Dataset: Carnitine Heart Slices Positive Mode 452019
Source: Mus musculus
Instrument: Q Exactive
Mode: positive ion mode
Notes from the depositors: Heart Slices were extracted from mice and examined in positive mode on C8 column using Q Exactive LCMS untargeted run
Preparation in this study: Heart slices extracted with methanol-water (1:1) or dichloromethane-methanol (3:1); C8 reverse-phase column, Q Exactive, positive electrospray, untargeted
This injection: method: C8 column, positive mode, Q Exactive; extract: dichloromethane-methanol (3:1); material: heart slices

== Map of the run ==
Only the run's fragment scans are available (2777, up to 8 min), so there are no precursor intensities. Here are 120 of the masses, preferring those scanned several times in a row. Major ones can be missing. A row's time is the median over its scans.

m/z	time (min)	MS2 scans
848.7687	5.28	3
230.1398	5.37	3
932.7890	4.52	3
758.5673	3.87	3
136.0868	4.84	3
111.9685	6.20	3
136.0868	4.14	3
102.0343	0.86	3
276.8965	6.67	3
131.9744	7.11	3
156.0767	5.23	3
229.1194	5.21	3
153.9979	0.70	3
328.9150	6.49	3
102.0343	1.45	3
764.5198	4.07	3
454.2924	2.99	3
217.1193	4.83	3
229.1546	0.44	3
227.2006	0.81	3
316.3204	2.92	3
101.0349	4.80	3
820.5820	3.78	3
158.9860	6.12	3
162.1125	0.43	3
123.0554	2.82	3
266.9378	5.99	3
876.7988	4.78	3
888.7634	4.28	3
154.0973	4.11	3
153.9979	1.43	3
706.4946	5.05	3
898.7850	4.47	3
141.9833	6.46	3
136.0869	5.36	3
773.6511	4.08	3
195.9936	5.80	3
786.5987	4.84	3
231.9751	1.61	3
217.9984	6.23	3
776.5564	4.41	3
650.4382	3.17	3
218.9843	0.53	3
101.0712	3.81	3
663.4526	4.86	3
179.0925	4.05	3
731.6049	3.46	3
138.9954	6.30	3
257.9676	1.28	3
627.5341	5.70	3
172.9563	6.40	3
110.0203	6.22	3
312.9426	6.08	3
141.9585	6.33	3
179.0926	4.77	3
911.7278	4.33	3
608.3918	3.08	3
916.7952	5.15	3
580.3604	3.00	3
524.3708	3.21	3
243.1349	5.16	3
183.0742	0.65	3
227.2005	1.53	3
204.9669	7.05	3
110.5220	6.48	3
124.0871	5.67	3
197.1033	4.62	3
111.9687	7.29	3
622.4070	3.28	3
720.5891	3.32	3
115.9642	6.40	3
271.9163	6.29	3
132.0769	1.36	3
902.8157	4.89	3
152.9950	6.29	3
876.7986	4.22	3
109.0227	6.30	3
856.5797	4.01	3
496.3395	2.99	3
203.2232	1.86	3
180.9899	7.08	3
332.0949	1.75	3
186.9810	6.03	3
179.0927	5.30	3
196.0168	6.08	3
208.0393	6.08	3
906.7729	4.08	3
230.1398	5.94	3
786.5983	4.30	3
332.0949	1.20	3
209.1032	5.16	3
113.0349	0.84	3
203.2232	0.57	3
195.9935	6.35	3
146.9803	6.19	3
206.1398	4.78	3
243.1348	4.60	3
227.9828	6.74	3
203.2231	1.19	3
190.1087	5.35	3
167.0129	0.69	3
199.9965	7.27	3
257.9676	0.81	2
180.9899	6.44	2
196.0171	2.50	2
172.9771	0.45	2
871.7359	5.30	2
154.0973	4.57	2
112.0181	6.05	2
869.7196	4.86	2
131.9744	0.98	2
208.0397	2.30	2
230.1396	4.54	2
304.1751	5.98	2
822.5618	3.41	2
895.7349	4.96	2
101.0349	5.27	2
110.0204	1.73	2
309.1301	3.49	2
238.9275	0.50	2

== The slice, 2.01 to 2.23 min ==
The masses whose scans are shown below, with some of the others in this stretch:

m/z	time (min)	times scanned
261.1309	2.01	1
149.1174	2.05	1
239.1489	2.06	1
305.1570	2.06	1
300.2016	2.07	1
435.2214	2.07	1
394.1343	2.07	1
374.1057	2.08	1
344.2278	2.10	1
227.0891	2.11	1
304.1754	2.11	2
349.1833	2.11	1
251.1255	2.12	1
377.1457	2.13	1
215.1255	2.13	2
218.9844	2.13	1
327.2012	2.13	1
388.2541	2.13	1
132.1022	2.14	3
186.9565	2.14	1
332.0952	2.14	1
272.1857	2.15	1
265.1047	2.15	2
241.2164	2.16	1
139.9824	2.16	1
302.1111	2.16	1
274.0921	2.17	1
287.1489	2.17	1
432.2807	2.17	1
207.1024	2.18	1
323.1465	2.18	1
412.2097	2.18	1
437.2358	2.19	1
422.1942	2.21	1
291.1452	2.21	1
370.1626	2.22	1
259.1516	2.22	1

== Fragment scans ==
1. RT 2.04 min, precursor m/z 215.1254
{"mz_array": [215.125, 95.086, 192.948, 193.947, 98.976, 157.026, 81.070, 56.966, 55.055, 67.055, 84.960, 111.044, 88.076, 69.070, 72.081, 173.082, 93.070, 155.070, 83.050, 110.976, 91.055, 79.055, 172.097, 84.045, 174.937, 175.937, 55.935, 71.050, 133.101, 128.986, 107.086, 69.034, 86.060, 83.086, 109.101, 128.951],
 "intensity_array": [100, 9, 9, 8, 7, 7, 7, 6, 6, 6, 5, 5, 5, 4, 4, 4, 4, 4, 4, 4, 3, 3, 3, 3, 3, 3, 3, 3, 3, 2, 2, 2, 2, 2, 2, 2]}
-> By mass alone: 72.081 C4H10N+.

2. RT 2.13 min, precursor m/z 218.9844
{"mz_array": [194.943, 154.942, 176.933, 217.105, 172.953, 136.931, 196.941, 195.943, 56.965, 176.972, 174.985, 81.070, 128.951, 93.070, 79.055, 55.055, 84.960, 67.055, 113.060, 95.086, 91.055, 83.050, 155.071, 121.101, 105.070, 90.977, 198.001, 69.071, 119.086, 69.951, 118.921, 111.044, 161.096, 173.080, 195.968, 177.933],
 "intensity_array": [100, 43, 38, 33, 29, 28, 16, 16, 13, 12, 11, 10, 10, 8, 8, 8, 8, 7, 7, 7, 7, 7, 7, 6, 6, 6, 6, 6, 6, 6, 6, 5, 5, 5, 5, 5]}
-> Reads as inorganic or metal-containing ion. A better scan would help confirm this.

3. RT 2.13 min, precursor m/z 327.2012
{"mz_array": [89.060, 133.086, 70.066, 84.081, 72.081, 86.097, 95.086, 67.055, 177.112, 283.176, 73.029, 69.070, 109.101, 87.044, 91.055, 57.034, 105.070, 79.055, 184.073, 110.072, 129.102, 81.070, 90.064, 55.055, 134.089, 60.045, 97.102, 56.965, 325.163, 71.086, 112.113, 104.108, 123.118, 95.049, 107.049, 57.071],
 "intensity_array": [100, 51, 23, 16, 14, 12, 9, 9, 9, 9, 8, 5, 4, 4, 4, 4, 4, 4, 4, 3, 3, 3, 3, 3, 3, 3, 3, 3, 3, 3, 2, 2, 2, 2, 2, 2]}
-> By mass alone: 95.086 C7H11+, 89.060 C4H9O2+, 86.097 C5H12N+, 84.081 C5H10N+, 73.029 C3H5O2+, 72.081 C4H10N+, 70.066 C4H8N+, 67.055 C5H7+.

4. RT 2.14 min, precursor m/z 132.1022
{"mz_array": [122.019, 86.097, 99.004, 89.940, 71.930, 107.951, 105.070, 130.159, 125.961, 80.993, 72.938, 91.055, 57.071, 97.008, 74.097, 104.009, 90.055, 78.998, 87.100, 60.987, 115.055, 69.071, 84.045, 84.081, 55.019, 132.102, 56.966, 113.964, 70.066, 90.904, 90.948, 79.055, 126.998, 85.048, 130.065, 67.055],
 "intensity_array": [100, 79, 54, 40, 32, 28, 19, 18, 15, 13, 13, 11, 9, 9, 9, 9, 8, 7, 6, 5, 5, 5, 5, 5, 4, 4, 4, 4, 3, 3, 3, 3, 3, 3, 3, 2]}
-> Ion C6H14NO2+, likely [M+H]+ of C6H13NO2; structure open. Some main peaks are unassigned, so the spectrum may be mixed.

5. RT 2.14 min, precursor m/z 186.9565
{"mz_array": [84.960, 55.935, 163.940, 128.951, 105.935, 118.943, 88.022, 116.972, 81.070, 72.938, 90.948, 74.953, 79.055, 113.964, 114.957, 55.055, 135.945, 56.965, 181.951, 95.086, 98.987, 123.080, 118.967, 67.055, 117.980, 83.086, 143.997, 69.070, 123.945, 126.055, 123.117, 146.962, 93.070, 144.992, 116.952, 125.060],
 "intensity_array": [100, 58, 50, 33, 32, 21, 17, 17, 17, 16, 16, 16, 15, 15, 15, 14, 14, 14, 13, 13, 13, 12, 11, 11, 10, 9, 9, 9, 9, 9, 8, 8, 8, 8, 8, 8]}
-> Reads as inorganic or metal-containing ion.

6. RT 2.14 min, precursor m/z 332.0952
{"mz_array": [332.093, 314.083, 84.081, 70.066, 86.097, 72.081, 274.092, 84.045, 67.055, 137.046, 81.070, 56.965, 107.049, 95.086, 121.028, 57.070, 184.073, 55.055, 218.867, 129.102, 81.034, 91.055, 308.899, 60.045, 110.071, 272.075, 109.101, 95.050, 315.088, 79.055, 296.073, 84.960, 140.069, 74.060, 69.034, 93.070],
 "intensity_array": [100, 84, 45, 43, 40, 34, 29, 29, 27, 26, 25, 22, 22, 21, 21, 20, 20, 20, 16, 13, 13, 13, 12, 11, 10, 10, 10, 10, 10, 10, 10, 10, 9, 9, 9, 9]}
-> Precursor loses C2H4O2 to 272.075. By mass alone: 110.071 C5H8N3+, 109.101 C8H13+, 107.049 C7H7O+, 95.086 C7H11+, 95.050 C6H7O+, 93.070 C7H9+, 91.055 C7H7+, 86.097 C5H12N+, 84.081 C5H10N+, 84.045 C4H6NO+, 81.070 C6H9+, 81.034 C5H5O+, 79.055 C6H7+, 74.060 C3H8NO+, 72.081 C4H10N+, 70.066 C4H8N+, 69.034 C4H5O+, 67.055 C5H7+, 60.045 C2H6NO+, 57.070 C4H9+, 55.055 C4H7+.

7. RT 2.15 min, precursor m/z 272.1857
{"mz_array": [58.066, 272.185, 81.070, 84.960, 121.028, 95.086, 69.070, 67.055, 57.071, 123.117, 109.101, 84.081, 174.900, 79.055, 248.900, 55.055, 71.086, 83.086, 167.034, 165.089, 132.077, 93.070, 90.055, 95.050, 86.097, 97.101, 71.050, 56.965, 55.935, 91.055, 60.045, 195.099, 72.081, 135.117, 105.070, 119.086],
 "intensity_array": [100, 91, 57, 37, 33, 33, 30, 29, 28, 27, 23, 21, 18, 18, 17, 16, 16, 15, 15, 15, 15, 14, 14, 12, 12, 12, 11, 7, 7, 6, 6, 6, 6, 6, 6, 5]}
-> The ion is C14H26NO4+.
Peak formulas, by exact mass: m/z 55.055 C4H7+; m/z 57.071 C4H9+; m/z 58.066 C3H8N+; m/z 60.045 C2H6NO+; m/z 67.055 C5H7+; m/z 69.070 C5H9+; m/z 71.050 C4H7O+; m/z 71.086 C5H11+; m/z 72.081 C4H10N+; m/z 79.055 C6H7+; m/z 81.070 C6H9+; m/z 83.086 C6H11+; m/z 84.081 C5H10N+; m/z 86.097 C5H12N+; m/z 90.055 C3H8NO2+; m/z 91.055 C7H7+; m/z 93.070 C7H9+; m/z 95.050 C6H7O+; m/z 95.086 C7H11+; m/z 97.101 C7H13+; m/z 105.070 C8H9+; m/z 109.101 C8H13+; m/z 119.086 C9H11+; m/z 121.028 C7H5O2+; m/z 123.117 C9H15+; m/z 135.117 C10H15+; m/z 272.185 C14H26NO4+ precursor

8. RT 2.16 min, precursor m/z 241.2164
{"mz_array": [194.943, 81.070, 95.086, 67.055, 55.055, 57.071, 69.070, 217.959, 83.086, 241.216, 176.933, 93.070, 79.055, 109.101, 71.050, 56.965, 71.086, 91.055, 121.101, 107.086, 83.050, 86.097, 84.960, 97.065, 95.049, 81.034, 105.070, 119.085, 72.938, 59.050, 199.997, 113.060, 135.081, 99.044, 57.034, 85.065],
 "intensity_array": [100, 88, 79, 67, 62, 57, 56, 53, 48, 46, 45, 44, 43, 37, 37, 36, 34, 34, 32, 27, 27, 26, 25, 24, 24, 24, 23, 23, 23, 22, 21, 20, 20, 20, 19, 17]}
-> By mass alone: 113.060 C6H9O2+, 109.101 C8H13+, 99.044 C5H7O2+, 97.065 C6H9O+, 95.086 C7H11+, 85.065 C5H9O+, 83.086 C6H11+, 83.050 C5H7O+, 81.070 C6H9+, 71.086 C5H11+, 71.050 C4H7O+, 69.070 C5H9+, 67.055 C5H7+, 59.050 C3H7O+, 57.071 C4H9+, 57.034 C3H5O+, 55.055 C4H7+.

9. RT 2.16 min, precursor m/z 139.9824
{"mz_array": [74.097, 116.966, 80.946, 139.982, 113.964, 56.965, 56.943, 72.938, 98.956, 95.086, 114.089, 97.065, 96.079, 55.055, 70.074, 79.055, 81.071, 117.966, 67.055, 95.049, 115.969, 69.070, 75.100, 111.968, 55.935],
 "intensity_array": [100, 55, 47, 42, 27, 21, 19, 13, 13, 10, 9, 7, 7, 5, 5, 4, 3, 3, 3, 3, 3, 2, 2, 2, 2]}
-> Reads as inorganic or metal-containing ion.

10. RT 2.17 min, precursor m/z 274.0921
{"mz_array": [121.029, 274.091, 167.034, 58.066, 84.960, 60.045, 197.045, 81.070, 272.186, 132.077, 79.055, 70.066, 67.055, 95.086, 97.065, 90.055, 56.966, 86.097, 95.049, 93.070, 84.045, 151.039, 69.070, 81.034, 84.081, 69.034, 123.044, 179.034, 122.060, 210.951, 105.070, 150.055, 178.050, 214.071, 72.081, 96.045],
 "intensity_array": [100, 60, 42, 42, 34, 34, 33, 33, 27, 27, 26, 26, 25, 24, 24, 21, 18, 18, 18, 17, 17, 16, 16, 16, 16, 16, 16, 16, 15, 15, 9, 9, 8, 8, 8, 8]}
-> Ranked ion formulas (unconfirmed): C11H16NO7+, score 0.78. The first would be C11H15NO7 as [M+H]+. Assuming C11H16NO7+: fragment formulas: 214.071 C9H12NO5+, 197.045 C9H9O5+, 179.034 C9H7O4+, 178.050 C9H8NO3+, 167.034 C8H7O4+, 151.039 C8H7O3+, 150.055 C8H8NO2+, 123.044 C7H7O2+, 122.060 C7H8NO+, 121.029 C7H5O2+, 105.070 C8H9+, 97.065 C6H9O+, 96.045 C5H6NO+, 95.086 C7H11+, 95.049 C6H7O+, 93.070 C7H9+, 90.055 C3H8NO2+, 86.097 C5H12N+, 84.081 C5H10N+, 84.045 C4H6NO+, 81.070 C6H9+, 81.034 C5H5O+, 79.055 C6H7+, 72.081 C4H10N+, 70.066 C4H8N+, 69.070 C5H9+, 69.034 C4H5O+, 67.055 C5H7+, 60.045 C2H6NO+, 58.066 C3H8N+. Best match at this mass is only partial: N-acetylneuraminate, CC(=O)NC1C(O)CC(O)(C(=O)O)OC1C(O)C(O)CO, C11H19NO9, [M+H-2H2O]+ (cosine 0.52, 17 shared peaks).

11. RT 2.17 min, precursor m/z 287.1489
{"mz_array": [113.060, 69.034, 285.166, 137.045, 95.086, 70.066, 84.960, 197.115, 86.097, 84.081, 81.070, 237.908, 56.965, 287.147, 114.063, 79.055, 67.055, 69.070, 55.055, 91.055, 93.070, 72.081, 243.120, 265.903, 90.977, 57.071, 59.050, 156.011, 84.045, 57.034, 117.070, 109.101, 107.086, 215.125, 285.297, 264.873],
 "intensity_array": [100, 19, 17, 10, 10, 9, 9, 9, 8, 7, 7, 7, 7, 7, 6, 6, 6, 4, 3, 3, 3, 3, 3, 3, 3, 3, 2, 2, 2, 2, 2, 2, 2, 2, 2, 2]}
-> Ion C14H23O6+, likely [M+H]+ of C14H22O6; structure open. A better scan would help confirm this.
Peak formulas, by exact mass: m/z 67.055 C5H7+; m/z 69.034 C4H5O+; m/z 79.055 C6H7+; m/z 81.070 C6H9+; m/z 95.086 C7H11+; m/z 113.060 C6H9O2+; m/z 137.045 C4H9O5+; m/z 287.147 C14H23O6+ precursor
Candidates for C14H22O6 [M+H]+, with the chance of each: 0.39 C=C(C)C(=O)OCCOCCOCCOC(=O)C(=C)C; 0.61 none of these

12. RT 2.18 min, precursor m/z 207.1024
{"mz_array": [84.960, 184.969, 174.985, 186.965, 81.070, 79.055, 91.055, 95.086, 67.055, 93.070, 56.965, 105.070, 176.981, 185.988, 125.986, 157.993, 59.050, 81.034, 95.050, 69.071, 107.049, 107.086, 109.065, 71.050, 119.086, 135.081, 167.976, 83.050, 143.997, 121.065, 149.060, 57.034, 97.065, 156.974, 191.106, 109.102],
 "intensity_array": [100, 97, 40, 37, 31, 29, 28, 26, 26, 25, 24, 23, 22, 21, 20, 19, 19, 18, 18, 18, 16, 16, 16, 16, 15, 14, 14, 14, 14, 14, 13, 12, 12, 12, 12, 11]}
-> Ion formula probably C12H15O3+. A better scan would help confirm this.
Peak formulas, by exact mass: m/z 57.034 C3H5O+; m/z 59.050 C3H7O+; m/z 67.055 C5H7+; m/z 69.071 C5H9+; m/z 71.050 C4H7O+; m/z 79.055 C6H7+; m/z 81.034 C5H5O+; m/z 81.070 C6H9+; m/z 83.050 C5H7O+; m/z 91.055 C7H7+; m/z 93.070 C7H9+; m/z 95.050 C6H7O+; m/z 95.086 C7H11+; m/z 97.065 C6H9O+; m/z 105.070 C8H9+; m/z 107.049 C7H7O+; m/z 107.086 C8H11+; m/z 109.065 C7H9O+ loss of C5H6O2; m/z 109.102 C8H13+ loss of C4H2O3; m/z 119.086 C9H11+ loss of C3H4O3; m/z 121.065 C8H9O+ loss of C4H6O2; m/z 135.081 C9H11O+ loss of C3H4O2; m/z 149.060 C9H9O2+ loss of C3H6O

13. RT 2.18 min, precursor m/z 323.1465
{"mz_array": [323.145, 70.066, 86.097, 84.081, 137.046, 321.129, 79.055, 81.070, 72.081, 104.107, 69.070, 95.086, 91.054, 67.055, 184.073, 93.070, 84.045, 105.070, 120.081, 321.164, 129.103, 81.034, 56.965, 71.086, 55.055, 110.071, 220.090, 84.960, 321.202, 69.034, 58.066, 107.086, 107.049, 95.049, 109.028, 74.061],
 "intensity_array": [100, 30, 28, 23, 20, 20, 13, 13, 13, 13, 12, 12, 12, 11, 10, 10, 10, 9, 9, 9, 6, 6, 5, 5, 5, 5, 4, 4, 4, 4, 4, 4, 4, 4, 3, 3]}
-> By mass alone: 129.103 C6H13N2O+, 120.081 C8H10N+, 110.071 C5H8N3+, 107.086 C8H11+, 107.049 C7H7O+, 105.070 C8H9+, 104.107 C5H14NO+, 95.086 C7H11+, 95.049 C6H7O+, 93.070 C7H9+, 91.054 C7H7+, 86.097 C5H12N+, 84.081 C5H10N+, 84.045 C4H6NO+, 81.070 C6H9+, 81.034 C5H5O+, 79.055 C6H7+, 74.061 C3H8NO+, 72.081 C4H10N+, 71.086 C5H11+, 70.066 C4H8N+, 69.070 C5H9+, 69.034 C4H5O+, 67.055 C5H7+, 58.066 C3H8N+, 55.055 C4H7+. Ranked ion formulas (unconfirmed): C13H19N6O4+, score 0.33.

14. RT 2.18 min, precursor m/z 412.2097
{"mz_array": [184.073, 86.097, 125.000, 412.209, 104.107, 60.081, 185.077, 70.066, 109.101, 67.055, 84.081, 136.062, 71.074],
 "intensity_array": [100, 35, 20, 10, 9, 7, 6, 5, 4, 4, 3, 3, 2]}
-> Tentatively the lipid LPC 9:1;O (C17H34NO8P, [M+H]+).
Peak formulas, by exact mass: m/z 60.081 C3H10N+; m/z 67.055 C5H7+; m/z 70.066 C4H8N+; m/z 86.097 C5H12N+; m/z 104.107 C5H14NO+; m/z 109.101 C8H13+; m/z 125.000 C2H6O4P+; m/z 184.073 C5H15NO4P+; m/z 412.209 C17H35NO8P+ precursor

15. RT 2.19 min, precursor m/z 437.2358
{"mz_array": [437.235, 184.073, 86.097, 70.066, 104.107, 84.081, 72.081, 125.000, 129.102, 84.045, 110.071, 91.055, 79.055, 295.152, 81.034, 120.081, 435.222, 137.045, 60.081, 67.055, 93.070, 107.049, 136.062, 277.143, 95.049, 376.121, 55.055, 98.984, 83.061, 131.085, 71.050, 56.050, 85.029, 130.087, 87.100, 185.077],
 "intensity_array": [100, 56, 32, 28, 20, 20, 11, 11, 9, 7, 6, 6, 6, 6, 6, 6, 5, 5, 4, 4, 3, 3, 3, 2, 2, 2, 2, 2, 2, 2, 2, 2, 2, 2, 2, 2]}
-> By mass alone: 120.081 C8H10N+, 110.071 C5H8N3+, 107.049 C7H7O+, 104.107 C5H14NO+, 93.070 C7H9+, 91.055 C7H7+, 86.097 C5H12N+, 84.081 C5H10N+, 84.045 C4H6NO+, 81.034 C5H5O+, 79.055 C6H7+, 72.081 C4H10N+, 70.066 C4H8N+, 67.055 C5H7+, 60.081 C3H10N+.

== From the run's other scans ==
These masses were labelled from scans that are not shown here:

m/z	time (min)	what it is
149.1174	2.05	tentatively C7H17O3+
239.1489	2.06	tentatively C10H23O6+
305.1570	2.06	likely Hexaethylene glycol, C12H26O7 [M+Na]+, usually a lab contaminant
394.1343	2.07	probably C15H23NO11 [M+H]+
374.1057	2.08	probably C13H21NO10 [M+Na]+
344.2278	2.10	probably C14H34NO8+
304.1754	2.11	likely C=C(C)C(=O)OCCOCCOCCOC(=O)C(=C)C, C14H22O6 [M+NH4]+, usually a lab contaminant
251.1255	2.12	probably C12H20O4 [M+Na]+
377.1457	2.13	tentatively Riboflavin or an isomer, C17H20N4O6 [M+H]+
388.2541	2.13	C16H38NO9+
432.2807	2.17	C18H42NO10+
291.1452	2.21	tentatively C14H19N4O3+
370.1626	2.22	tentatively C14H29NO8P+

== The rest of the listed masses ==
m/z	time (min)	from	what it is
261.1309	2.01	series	likely an ethoxylated polymer, in a series with steps of C2H4O
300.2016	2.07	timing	probably [M+NH4]+ of the molecule that gives 305.1570 (likely Hexaethylene glycol), usually a lab contaminant
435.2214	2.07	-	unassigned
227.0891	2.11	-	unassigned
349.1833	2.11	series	likely an ethoxylated polymer, in a series with steps of C2H4O
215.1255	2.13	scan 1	unassigned
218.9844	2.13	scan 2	probably an inorganic or metal-containing ion
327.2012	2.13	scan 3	unassigned
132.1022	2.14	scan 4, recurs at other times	probably C6H13NO2 [M+H]+ (the spectrum may be mixed) (perhaps background, or a peak's tail)
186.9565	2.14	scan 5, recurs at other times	probably an inorganic or metal-containing ion (perhaps background, or a peak's tail)
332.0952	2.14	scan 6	unassigned
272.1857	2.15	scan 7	C14H26NO4+
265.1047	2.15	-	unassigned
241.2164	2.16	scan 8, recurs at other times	unassigned (perhaps background, or a peak's tail)
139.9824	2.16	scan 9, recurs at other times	probably an inorganic or metal-containing ion (perhaps background, or a peak's tail)
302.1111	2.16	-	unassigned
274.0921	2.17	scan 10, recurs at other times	unassigned (perhaps background, or a peak's tail)
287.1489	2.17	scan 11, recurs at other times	probably C14H22O6 [M+H]+ (perhaps background, or a peak's tail)
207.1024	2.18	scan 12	tentatively C12H15O3+
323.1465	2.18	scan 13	unassigned
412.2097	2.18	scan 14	tentatively LPC 9:1;O, C17H34NO8P [M+H]+
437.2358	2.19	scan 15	unassigned
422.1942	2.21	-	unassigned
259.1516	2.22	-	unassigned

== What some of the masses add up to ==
- At 2.06 min, 2 masses probably come from one molecule, likely Hexaethylene glycol (C12H26O7), usually a lab contaminant: 305.1570 [M+Na]+ and 300.2016 [M+NH4]+.